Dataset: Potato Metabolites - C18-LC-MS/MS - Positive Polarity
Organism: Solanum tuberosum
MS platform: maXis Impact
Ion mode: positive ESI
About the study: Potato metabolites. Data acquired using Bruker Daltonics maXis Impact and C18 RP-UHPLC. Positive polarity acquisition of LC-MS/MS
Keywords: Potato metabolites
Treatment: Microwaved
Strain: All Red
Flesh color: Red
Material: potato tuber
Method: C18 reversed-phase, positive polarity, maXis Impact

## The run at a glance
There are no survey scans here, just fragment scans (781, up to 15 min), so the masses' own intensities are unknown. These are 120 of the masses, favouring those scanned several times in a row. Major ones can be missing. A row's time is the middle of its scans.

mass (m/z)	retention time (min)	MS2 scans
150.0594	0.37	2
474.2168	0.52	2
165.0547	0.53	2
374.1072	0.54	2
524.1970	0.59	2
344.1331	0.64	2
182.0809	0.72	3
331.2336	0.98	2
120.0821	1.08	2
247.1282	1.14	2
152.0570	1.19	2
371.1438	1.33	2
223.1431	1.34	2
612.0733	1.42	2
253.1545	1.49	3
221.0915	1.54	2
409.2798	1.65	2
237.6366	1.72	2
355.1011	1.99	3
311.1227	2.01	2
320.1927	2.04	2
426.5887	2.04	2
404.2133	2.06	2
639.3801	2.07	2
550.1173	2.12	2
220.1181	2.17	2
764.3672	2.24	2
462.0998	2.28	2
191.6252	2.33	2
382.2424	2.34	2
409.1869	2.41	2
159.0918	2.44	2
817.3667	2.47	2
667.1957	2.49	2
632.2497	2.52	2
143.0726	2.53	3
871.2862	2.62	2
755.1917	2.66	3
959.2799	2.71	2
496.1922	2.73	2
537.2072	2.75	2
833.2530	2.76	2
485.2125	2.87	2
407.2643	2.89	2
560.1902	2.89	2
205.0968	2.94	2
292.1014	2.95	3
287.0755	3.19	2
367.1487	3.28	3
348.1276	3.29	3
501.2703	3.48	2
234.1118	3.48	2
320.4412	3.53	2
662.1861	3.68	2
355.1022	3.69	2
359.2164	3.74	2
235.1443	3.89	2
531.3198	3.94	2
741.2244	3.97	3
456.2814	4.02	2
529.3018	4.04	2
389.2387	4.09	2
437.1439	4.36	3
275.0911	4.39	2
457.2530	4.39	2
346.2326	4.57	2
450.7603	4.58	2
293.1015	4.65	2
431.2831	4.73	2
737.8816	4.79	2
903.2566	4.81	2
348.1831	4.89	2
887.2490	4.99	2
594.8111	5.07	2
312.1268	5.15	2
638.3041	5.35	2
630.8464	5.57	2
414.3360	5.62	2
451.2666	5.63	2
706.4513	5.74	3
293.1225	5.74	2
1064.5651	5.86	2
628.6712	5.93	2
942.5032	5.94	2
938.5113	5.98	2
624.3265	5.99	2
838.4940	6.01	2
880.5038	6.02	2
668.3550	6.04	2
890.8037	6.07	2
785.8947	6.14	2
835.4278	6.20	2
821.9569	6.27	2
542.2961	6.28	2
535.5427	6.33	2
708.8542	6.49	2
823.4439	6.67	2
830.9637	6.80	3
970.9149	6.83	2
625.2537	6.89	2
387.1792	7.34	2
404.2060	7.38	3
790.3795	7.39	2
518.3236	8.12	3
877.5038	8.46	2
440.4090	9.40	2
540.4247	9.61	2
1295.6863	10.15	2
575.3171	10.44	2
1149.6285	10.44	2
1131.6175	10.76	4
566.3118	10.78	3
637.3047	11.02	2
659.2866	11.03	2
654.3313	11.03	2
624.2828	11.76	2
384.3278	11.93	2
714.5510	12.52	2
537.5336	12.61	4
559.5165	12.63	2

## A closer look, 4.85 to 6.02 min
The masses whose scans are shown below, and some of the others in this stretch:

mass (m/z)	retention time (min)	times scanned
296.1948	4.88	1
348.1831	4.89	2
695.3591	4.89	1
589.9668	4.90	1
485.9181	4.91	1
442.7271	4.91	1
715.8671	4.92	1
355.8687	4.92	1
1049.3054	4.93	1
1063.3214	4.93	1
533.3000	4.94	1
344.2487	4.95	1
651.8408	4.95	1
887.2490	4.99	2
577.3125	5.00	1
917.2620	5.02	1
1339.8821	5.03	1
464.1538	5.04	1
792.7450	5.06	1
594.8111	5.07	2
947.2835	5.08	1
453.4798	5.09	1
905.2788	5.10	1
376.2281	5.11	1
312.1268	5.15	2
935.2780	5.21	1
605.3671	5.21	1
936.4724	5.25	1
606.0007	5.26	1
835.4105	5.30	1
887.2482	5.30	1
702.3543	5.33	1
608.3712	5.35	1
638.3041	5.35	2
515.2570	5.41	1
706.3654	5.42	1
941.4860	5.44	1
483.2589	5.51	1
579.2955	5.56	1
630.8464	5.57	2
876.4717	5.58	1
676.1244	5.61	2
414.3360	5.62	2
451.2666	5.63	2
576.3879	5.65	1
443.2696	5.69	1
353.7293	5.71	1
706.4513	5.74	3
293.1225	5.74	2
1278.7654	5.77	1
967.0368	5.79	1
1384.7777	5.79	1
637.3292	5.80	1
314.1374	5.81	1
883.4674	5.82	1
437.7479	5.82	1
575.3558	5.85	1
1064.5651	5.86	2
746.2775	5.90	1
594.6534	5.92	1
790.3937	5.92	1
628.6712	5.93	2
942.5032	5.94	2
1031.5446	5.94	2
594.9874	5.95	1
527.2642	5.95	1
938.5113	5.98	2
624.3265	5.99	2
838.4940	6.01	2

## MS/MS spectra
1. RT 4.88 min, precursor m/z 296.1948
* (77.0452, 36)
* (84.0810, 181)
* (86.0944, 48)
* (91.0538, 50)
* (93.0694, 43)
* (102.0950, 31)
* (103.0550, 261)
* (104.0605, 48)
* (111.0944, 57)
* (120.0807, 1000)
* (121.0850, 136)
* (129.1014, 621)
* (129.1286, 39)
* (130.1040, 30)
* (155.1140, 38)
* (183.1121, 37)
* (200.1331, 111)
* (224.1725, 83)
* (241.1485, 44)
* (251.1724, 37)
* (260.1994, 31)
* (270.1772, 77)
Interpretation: Tentative composition C15H26N3O3+. A better scan would help confirm this.
Peak formulas, by exact mass:
  103.0550 C8H7+
  93.0694 C7H9+
  91.0538 C7H7+
  84.0810 C5H10N+

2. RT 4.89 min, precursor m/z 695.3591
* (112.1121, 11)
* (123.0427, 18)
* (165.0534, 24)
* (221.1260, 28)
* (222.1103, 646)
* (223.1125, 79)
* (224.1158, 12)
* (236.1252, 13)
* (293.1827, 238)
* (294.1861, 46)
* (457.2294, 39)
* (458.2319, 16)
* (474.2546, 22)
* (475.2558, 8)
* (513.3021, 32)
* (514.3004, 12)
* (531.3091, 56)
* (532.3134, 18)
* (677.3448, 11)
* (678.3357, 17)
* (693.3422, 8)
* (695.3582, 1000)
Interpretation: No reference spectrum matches. No formula scored well.

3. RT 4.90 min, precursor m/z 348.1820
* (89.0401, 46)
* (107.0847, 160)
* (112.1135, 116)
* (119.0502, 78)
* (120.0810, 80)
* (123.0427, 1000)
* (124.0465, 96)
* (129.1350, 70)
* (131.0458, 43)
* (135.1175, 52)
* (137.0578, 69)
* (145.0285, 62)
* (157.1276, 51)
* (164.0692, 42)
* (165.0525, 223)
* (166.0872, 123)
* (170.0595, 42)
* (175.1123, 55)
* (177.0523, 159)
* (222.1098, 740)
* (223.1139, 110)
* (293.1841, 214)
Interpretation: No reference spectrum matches. No formula scored well. Low-mass fragments fit 166.0872 C9H12NO2+, 135.1175 C10H15+.

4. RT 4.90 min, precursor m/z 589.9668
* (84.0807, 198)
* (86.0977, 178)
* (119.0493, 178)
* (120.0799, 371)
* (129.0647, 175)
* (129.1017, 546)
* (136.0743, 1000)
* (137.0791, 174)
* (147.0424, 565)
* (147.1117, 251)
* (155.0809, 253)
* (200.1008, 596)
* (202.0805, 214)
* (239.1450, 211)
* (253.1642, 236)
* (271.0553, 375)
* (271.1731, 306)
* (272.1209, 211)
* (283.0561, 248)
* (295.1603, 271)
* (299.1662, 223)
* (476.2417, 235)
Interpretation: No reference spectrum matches. No formula scored well. Low-mass fragments fit 147.1117 C6H15N2O2+, 84.0807 C5H10N+. Commonly read as 84.0807 (lysine or pipecolate immonium), though other structures fit.

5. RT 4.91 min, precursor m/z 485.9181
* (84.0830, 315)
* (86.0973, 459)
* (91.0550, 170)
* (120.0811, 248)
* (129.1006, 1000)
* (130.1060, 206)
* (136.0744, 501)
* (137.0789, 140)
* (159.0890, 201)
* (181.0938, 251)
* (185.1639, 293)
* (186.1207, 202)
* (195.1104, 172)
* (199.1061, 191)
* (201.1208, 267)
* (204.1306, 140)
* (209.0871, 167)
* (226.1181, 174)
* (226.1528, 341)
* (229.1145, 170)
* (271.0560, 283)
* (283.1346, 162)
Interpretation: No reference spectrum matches. No formula scored well. Low-mass fragments fit 91.0550 C7H7+, 86.0973 C5H12N+. Commonly read as 91.0550 (benzyl or tropylium), 86.0973 (leucine or isoleucine immonium), though other structures fit.

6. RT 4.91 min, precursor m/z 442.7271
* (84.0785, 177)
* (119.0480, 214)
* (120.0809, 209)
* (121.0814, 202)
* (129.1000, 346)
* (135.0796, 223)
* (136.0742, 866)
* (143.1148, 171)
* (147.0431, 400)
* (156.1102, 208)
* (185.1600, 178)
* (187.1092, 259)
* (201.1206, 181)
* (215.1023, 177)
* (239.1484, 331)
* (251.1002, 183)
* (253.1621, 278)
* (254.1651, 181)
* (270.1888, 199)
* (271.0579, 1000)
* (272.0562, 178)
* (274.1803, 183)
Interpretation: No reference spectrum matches. No formula scored well.

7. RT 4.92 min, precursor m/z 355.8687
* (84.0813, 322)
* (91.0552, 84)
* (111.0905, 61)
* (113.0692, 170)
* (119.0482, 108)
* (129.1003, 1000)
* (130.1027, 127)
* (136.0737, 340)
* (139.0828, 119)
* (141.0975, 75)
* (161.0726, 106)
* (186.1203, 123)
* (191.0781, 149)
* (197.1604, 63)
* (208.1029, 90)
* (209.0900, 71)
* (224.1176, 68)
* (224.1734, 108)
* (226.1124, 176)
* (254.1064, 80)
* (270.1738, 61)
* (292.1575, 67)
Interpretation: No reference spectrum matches. No formula scored well. Low-mass fragments fit 91.0552 C7H7+, 84.0813 C5H10N+. Commonly read as 84.0813 (lysine or pipecolate immonium), though other structures fit.

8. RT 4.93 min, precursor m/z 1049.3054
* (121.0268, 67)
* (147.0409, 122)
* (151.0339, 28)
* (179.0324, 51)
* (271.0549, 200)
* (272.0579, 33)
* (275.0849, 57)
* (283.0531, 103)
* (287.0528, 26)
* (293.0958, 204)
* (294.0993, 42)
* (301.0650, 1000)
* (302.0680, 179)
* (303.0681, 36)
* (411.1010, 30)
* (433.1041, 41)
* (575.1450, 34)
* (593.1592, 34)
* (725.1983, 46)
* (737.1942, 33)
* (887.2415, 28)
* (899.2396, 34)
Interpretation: Tentative composition C48H57O26+. A better scan would help confirm this.
Peak formulas, by exact mass:
  725.1983 C25H41O24+
  293.0958 C22H13O+

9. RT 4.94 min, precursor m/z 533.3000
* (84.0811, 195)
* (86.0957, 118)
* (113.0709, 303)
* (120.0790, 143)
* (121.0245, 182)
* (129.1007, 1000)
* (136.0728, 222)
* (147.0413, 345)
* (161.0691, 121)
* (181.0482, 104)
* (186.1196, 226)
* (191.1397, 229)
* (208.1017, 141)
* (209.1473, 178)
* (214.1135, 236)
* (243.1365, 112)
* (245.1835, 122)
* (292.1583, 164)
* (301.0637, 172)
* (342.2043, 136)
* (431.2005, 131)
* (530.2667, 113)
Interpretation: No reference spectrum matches. No formula scored well. Low-mass fragments fit 113.0709 C5H9N2O+, 86.0957 C5H12N+, 84.0811 C5H10N+. Commonly read as 84.0811 (lysine or pipecolate immonium), though other structures fit.

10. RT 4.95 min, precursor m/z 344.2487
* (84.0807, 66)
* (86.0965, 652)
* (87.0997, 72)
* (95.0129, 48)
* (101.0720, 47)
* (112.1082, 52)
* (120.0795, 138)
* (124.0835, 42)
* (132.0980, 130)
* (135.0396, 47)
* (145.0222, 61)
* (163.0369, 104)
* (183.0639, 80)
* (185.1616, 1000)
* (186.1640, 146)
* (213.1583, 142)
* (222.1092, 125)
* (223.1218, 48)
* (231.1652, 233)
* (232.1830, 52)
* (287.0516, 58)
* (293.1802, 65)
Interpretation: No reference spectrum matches. No formula scored well. Low-mass fragments fit 86.0965 C5H12N+, 84.0807 C5H10N+. Commonly read as 86.0965 (leucine or isoleucine immonium), though other structures fit.

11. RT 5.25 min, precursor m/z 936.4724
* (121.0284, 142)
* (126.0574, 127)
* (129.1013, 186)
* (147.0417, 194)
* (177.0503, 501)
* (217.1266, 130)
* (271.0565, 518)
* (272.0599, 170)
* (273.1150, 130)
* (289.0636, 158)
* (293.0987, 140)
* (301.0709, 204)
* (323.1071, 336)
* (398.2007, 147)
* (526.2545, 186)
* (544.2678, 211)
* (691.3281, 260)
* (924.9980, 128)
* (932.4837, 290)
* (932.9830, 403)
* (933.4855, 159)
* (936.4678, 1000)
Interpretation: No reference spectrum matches. No formula scored well.

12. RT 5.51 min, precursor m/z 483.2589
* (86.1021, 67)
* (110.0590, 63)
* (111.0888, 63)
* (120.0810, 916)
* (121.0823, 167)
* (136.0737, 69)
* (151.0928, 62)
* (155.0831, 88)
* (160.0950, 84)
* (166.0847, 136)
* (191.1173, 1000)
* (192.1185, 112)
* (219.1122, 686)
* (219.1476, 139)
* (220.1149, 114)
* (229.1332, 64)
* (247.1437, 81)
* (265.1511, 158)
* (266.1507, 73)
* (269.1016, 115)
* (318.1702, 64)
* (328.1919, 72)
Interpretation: C26H35N4O5+; most likely C26H34N4O5 as [M+H]+. No structure assigned.
Chance of each structure for C26H34N4O5 [M+H]+:
  CC(N)C(=O)NC(Cc1ccccc1)C(=O)NC(C(=O)NC(Cc1ccccc1)C(=O)O)C(C)C (in silico) (12%)
  CC(NC(=O)C(N)Cc1ccccc1)C(=O)NC(C(=O)NC(Cc1ccccc1)C(=O)O)C(C)C (in silico) (6%)
  none of these (82%)
Peak formulas, by exact mass:
  328.1919 C20H26NO3+
  318.1702 C18H24NO4+
  269.1016 C14H13N4O2+
  266.1507 C13H20N3O3+
  265.1511 C9H21N4O5+
  247.1437 C14H19N2O2+
  229.1332 C14H17N2O+
  219.1476 C13H19N2O+
  219.1122 C12H15N2O2+
  191.1173 C11H15N2O+

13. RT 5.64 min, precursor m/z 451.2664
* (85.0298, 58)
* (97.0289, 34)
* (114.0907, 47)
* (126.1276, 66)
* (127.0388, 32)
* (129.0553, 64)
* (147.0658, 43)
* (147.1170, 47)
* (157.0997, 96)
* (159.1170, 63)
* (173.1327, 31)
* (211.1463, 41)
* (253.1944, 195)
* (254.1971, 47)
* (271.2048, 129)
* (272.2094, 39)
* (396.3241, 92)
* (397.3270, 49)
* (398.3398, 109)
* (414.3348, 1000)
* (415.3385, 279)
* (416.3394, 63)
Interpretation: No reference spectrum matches. No formula scored well. Precursor loses C6H12O6 to 271.2048. Low-mass fragments fit 159.1170 C12H15+, 129.0553 C6H9O3+, 126.1276 C8H16N+.

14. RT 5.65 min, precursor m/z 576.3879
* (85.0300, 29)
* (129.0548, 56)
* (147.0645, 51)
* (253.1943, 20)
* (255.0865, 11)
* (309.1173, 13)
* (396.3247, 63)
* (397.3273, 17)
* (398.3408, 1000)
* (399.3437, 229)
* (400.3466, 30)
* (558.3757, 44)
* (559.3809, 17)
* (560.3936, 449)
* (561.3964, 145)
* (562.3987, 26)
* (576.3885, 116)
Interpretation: Tentative composition C33H54NO7+. A better scan would help confirm this.
Chance of each structure:
  3beta-{O-glucopyranosyloxy}-22alphaN-spirosol-5-ene, CC1CCC2(NC1)OC1CC3C4CC=C5CC(OC6OC(CO)C(O)C(O)C6O)CCC5(C)C4CCC3(C)C1C2C as [M+H]+ (15%)
  CC1CCC2(OC1)OC1CC3C4CC=C5CC(OC6OC7COC(C7O)C6O)CCC5(C)C4CCC3(C)C1C2C as [M+NH4]+ (5%)
  none of these (80%)
Peak formulas, by exact mass:
  576.3885 precursor
  558.3757 C33H52NO6+ (loss of H2O)
  398.3408 C27H44NO+
  396.3247 C27H42NO+
  147.0645 C6H11O4+
  129.0548 C6H9O3+

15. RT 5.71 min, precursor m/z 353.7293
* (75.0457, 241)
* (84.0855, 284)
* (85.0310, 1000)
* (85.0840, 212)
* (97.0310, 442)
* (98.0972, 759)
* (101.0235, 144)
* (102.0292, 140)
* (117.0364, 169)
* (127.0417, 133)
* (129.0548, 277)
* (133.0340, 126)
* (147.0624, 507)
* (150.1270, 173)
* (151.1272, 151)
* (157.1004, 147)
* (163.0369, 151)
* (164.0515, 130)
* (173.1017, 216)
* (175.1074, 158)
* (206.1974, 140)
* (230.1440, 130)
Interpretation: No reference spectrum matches. No formula scored well. Low-mass fragments fit 101.0235 C4H5O3+, 98.0972 C6H12N+.

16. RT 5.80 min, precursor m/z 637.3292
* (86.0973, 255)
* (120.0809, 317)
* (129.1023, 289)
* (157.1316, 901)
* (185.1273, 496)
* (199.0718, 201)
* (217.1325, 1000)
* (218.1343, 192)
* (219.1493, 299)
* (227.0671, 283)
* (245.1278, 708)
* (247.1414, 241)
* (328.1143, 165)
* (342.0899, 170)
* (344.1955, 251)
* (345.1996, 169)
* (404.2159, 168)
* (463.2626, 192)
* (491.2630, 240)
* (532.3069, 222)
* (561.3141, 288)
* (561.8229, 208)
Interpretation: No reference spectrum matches. No formula scored well. Low-mass fragments fit 86.0973 C5H12N+. Commonly read as 86.0973 (leucine or isoleucine immonium), though other structures fit.

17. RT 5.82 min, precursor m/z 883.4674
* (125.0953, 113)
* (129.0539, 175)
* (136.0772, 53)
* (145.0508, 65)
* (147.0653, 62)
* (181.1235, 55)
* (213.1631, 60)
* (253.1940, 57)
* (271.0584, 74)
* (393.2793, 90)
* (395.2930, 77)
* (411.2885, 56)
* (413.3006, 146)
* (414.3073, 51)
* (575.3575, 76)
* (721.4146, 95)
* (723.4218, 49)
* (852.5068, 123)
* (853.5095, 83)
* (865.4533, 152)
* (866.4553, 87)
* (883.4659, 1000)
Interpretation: Tentative composition C45H71O17+.
Chance of each structure:
  C=C1CCC2(OC1)OC1CC3C4CC=C5CC(OC6OC(CO)C(OC7OC(CO)C(O)C(O)C7O)C(O)C6OC6OC(C)C(O)C(O)C6O)CCC5(C)C4CCC3(C)C1C2C as [M+H]+ (17%)
  17-hydroxygracillin, CC1CCC2(OC1)OC1CC3C4CC=C5CC(OC6OC(CO)C(O)C(OC7OC(CO)C(O)C(O)C7O)C6OC6OC(C)C(O)C(O)C6O)CCC5(C)C4CCC3(C)C1(O)C2C as [M+H-H2O]+ (4%)
  CC(CCC1(O)OC2CC3C4=CC=C5CC(OC6OC(CO)C(O)C(O)C6OC6OC(C)C(O)C(O)C6O)CCC5(C)C4CCC3(C)C2C1C)COC1OC(CO)C(O)C(O)C1O as [M+H-H2O]+ (4%)
  none of these (75%)
Peak formulas, by exact mass:
  883.4659 precursor
  865.4533 C45H69O16+ (loss of H2O)
  721.4146 C39H61O12+
  575.3575 C33H51O8+
  411.2885 C27H39O3+
  395.2930 C27H39O2+
  393.2793 C27H37O2+
  271.0584 C15H11O5+
  253.1940 C19H25+
  213.1631 C16H21+
  181.1235 C11H17O2+
  147.0653 C6H11O4+
  129.0539 C6H9O3+
  125.0953 C8H13O+

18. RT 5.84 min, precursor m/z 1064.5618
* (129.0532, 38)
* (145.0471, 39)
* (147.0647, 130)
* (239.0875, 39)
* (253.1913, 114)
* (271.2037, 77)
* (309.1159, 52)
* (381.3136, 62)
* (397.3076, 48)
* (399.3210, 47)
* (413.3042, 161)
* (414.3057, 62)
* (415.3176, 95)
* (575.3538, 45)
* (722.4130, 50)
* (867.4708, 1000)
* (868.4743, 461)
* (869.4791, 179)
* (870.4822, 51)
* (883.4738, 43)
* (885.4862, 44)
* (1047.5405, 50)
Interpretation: Composition C51H86NO22+; not identified further.
Peak formulas, by exact mass:
  1047.5405 C51H83O22+ (loss of NH3)
  867.4708 C45H71O16+
  415.3176 C27H43O3+
  413.3042 C27H41O3+
  397.3076 C27H41O2+
  381.3136 C27H41O+
  309.1159 C12H21O9+
  271.2037 C19H27O+
  147.0647 C6H11O4+

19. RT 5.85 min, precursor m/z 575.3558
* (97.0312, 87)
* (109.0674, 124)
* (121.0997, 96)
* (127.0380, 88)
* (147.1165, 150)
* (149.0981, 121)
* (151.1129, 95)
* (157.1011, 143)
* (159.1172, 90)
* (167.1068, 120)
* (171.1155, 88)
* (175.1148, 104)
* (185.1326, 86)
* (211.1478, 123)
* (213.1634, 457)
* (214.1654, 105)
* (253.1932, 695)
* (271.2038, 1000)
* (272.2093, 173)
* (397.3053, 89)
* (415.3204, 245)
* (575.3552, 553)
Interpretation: Composition C33H51O8+; not identified further.
Peak formulas, by exact mass:
  575.3552 precursor
  415.3204 C27H43O3+
  271.2038 C19H27O+
  213.1634 C16H21+
  211.1478 C16H19+
  185.1326 C14H17+
  167.1068 C10H15O2+
  159.1172 C12H15+
  157.1011 C12H13+
  147.1165 C11H15+
  127.0380 C6H7O3+

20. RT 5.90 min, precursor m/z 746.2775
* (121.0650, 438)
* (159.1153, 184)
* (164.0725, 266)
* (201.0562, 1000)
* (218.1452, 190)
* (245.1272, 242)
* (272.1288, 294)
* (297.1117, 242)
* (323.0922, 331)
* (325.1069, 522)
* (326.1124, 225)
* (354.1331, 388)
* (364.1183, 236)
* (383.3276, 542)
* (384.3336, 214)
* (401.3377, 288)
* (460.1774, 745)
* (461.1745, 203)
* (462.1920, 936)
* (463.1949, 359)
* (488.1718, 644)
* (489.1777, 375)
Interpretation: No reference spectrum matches. No formula scored well.

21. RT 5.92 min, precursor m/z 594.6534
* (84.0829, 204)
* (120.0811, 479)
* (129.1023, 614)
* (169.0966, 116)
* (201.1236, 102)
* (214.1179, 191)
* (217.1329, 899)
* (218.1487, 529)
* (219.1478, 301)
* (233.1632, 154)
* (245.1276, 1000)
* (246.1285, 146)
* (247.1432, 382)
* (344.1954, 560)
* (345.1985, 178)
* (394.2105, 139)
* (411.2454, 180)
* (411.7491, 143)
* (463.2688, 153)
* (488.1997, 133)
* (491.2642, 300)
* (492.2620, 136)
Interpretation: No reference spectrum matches. No formula scored well.

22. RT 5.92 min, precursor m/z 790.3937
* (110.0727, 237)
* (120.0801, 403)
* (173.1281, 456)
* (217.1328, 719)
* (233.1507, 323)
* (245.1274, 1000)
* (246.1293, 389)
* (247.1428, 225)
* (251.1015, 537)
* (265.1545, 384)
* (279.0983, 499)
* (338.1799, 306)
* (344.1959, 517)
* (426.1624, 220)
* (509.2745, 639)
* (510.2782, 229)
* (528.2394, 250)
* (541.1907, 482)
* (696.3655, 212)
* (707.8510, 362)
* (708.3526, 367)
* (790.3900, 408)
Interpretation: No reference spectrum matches. No formula scored well.

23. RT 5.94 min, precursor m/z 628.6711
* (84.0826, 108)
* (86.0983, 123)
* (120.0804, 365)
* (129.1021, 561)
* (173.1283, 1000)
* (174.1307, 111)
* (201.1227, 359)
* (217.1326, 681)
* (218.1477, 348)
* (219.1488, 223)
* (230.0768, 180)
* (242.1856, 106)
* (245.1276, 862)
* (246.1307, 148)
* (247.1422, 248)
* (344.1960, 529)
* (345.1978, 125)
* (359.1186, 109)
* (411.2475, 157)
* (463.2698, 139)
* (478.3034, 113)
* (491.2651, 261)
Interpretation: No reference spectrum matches. No formula scored well.

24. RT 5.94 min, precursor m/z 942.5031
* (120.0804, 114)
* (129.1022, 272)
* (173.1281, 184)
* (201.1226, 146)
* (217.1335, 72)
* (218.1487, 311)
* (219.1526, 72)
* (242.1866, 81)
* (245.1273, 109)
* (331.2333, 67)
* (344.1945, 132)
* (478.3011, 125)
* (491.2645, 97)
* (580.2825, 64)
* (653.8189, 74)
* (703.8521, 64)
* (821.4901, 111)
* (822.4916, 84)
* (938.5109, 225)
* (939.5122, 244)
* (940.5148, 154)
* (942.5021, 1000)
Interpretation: Tentative composition C47H76NO18+. Another ion of the same compound would help confirm this.

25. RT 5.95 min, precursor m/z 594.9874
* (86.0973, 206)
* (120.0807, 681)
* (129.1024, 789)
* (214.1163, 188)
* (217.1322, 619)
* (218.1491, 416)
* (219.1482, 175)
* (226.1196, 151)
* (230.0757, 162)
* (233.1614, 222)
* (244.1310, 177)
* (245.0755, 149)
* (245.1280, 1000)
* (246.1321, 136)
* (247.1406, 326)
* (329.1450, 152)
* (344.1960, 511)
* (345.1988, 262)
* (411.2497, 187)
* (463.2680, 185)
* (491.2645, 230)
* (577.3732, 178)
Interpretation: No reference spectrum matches. No formula scored well. Low-mass fragments fit 86.0973 C5H12N+. Commonly read as 86.0973 (leucine or isoleucine immonium), though other structures fit.

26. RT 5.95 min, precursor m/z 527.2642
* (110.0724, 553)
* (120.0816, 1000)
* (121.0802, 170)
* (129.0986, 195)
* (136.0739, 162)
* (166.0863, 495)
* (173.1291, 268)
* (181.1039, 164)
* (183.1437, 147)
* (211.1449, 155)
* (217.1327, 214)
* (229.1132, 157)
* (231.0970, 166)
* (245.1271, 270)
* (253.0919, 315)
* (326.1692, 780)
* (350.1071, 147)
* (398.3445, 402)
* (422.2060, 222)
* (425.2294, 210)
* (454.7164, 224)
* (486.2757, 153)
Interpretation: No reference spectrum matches. No formula scored well.

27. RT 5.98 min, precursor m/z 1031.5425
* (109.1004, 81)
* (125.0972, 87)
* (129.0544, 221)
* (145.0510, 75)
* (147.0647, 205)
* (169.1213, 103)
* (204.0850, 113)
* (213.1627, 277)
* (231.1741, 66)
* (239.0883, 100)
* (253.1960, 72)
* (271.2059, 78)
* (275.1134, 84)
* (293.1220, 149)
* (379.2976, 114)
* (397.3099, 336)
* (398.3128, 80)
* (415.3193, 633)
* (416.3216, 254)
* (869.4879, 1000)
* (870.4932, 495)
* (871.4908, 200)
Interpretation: C51H83O21+; most likely C51H84O22 as [M+H-H2O]+. No structure assigned. Class: Steroids and steroid derivatives. A better scan would help confirm this.
Chance of each structure:
  CC1=C(CCC(C)COC2OC(CO)C(O)C(O)C2O)OC2CC3C4CC=C5CC(OC6OC(CO)C(O)C(OC7OC(C)C(O)C(O)C7O)C6OC6OC(C)C(O)C(O)C6O)CCC5(C)C4CCC3(C)C12 as [M+H]+ (7%)
  Pseudoprotodioscin, CC1=C(CCC(C)COC2OC(CO)C(O)C(O)C2O)OC2CC3C4CC=C5CC(OC6OC(CO)C(OC7OC(C)C(O)C(O)C7O)C(O)C6OC6OC(C)C(O)C(O)C6O)CCC5(C)C4CCC3(C)C12 as [M+H]+ (4%)
  CC(CCC1(O)OC2CC3C4CC=C5CC(OC6OC(CO)C(OC7OC(C)C(O)C(O)C7OC7OC(C)C(O)C(O)C7O)C(O)C6O)CCC5(C)C4CCC3(C)C2C1C)COC1OC(CO)C(O)C(O)C1O as [M+H-H2O]+ (4%)
  Protodioscin, CC(CCC1(O)OC2CC3C4CC=C5CC(OC6OC(CO)C(OC7OC(C)C(O)C(O)C7O)C(O)C6OC6OC(C)C(O)C(O)C6O)CCC5(C)C4CCC3(C)C2C1C)COC1OC(CO)C(O)C(O)C1O as [M+H-H2O]+ (3%)
  none of these (82%)
Peak formulas, by exact mass:
  869.4879 C45H73O16+
  415.3193 C27H43O3+
  397.3099 C27H41O2+
  379.2976 C27H39O+
  293.1220 C12H21O8+
  275.1134 C12H19O7+
  271.2059 C19H27O+
  253.1960 C19H25+
  231.1741 C16H23O+
  213.1627 C16H21+
  169.1213 C10H17O2+
  147.0647 C6H11O4+
  129.0544 C6H9O3+
  125.0972 C8H13O+
  109.1004 C8H13+

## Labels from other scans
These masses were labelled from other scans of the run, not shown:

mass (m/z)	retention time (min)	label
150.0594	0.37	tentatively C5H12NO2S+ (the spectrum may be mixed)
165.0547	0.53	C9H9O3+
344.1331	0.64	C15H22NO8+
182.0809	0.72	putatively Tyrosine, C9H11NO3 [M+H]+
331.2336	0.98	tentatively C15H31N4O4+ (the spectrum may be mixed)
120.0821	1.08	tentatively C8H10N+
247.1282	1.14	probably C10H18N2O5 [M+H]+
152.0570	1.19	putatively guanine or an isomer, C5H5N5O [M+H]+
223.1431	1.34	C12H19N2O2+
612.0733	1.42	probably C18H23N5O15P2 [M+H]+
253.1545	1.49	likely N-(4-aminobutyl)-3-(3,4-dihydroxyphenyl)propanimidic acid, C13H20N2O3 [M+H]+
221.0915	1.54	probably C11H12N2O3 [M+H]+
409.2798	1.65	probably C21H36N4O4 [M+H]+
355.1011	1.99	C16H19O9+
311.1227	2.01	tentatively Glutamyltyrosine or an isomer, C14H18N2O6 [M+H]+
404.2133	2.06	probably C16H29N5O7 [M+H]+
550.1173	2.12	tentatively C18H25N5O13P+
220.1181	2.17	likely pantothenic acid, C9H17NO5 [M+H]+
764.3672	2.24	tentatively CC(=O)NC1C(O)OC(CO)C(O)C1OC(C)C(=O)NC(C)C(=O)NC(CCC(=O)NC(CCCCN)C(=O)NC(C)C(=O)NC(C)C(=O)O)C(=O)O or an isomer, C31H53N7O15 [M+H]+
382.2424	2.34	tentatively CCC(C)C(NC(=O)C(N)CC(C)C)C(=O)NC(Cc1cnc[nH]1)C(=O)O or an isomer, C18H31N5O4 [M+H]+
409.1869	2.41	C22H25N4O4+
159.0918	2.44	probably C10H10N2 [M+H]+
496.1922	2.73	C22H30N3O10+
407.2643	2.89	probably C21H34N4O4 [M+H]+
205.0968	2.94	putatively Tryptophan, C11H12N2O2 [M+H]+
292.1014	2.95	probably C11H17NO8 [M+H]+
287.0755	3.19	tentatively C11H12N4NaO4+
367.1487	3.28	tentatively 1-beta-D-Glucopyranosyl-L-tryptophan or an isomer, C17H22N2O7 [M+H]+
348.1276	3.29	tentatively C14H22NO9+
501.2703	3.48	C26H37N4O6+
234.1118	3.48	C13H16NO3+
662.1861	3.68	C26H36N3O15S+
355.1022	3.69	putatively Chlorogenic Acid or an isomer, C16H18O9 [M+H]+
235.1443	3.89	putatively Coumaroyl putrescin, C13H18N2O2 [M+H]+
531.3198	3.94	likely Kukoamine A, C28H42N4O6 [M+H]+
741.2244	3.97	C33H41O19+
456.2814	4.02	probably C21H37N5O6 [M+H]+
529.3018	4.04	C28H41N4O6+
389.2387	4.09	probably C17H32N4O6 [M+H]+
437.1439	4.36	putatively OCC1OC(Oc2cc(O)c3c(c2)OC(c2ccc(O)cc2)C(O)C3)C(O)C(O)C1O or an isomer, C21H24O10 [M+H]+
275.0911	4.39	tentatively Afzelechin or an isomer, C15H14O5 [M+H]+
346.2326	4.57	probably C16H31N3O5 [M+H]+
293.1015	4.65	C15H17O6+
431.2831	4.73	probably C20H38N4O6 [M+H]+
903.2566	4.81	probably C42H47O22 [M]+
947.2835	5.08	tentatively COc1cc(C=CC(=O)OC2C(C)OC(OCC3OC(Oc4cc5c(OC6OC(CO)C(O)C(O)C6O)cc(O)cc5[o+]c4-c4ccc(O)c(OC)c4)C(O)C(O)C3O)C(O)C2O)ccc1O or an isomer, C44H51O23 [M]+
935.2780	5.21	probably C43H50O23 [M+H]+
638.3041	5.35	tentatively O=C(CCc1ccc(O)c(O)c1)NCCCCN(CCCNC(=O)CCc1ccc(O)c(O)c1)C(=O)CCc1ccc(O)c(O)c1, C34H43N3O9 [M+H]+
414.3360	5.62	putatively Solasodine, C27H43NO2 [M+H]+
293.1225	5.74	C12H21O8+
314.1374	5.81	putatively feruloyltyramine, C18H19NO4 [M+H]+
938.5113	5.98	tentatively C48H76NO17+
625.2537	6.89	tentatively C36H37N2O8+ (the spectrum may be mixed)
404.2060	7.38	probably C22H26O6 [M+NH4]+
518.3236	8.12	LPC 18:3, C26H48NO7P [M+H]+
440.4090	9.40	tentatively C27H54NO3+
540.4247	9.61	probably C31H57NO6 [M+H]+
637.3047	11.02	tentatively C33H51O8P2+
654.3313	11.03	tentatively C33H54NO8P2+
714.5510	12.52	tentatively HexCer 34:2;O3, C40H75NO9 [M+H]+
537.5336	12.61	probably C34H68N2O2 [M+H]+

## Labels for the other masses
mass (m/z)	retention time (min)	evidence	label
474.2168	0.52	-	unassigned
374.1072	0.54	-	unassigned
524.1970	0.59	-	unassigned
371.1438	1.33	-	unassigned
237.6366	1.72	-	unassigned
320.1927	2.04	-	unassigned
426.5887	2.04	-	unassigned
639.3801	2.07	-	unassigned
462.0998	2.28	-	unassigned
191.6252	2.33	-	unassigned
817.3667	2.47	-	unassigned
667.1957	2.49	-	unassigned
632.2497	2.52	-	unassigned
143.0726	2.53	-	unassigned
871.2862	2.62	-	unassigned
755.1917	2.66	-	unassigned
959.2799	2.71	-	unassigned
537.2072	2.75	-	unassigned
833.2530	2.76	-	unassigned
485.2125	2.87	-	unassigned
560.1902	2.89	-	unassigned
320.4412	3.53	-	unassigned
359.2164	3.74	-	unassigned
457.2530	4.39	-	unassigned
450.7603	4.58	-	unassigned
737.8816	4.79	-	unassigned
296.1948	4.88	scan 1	tentatively C15H26N3O3+
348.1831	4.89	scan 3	unassigned
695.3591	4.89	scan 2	unassigned
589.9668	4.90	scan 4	unassigned
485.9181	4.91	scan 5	unassigned
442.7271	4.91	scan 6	unassigned
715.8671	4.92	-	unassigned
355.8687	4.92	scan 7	unassigned
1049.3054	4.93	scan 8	tentatively C48H57O26+
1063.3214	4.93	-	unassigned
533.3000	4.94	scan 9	unassigned
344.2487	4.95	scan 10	unassigned
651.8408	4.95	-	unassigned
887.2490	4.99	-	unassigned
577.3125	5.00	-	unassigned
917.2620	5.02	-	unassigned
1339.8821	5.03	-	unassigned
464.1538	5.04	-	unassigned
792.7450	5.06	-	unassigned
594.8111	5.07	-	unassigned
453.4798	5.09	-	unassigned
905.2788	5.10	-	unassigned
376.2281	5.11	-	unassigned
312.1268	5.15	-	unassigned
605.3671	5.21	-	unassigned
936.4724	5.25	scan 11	unassigned
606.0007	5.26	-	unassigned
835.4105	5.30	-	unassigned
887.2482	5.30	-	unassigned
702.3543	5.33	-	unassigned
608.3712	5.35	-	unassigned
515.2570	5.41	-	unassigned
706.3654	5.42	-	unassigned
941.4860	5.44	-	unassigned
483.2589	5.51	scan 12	probably C26H34N4O5 [M+H]+
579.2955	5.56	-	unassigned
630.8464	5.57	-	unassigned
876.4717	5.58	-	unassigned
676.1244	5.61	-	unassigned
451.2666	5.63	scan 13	unassigned
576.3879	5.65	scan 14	tentatively C33H54NO7+
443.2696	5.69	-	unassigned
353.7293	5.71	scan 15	unassigned
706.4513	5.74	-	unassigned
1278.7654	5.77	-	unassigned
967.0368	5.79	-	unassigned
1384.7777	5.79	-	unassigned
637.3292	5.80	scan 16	unassigned
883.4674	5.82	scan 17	tentatively C45H71O17+
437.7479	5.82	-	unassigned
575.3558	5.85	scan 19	C33H51O8+
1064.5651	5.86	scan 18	C51H86NO22+
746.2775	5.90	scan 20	unassigned
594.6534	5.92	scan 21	unassigned
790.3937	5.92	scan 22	unassigned
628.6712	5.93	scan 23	unassigned
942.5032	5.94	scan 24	tentatively C47H76NO18+
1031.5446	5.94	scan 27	probably C51H84O22 [M+H-H2O]+
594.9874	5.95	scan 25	unassigned
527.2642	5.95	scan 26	unassigned
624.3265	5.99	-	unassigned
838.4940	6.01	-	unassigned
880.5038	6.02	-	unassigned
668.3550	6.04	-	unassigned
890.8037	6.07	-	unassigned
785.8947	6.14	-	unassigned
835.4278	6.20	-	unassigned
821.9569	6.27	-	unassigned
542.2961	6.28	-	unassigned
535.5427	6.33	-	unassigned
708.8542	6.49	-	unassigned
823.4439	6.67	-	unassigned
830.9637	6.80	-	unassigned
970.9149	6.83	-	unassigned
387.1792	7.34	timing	probably [M+H]+ of the molecule that gives 404.2060 (C22H26O6)
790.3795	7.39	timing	probably [2M+NH4]+ of the molecule that gives 404.2060 (C22H26O6)
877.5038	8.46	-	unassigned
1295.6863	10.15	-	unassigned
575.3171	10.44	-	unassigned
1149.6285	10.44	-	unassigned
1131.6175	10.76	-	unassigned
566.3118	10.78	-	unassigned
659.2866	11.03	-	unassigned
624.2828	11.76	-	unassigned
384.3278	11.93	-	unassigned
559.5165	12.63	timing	probably [M+Na]+ of the molecule that gives 537.5336 (C34H68N2O2)

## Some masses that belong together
- At 7.38 min, 3 masses probably come from one molecule, C22H26O6: 404.2060 [M+NH4]+, 387.1792 [M+H]+ and 790.3795 [2M+NH4]+.
- At 12.61 min, 2 masses probably come from one molecule, C34H68N2O2: 537.5336 [M+H]+ and 559.5165 [M+Na]+.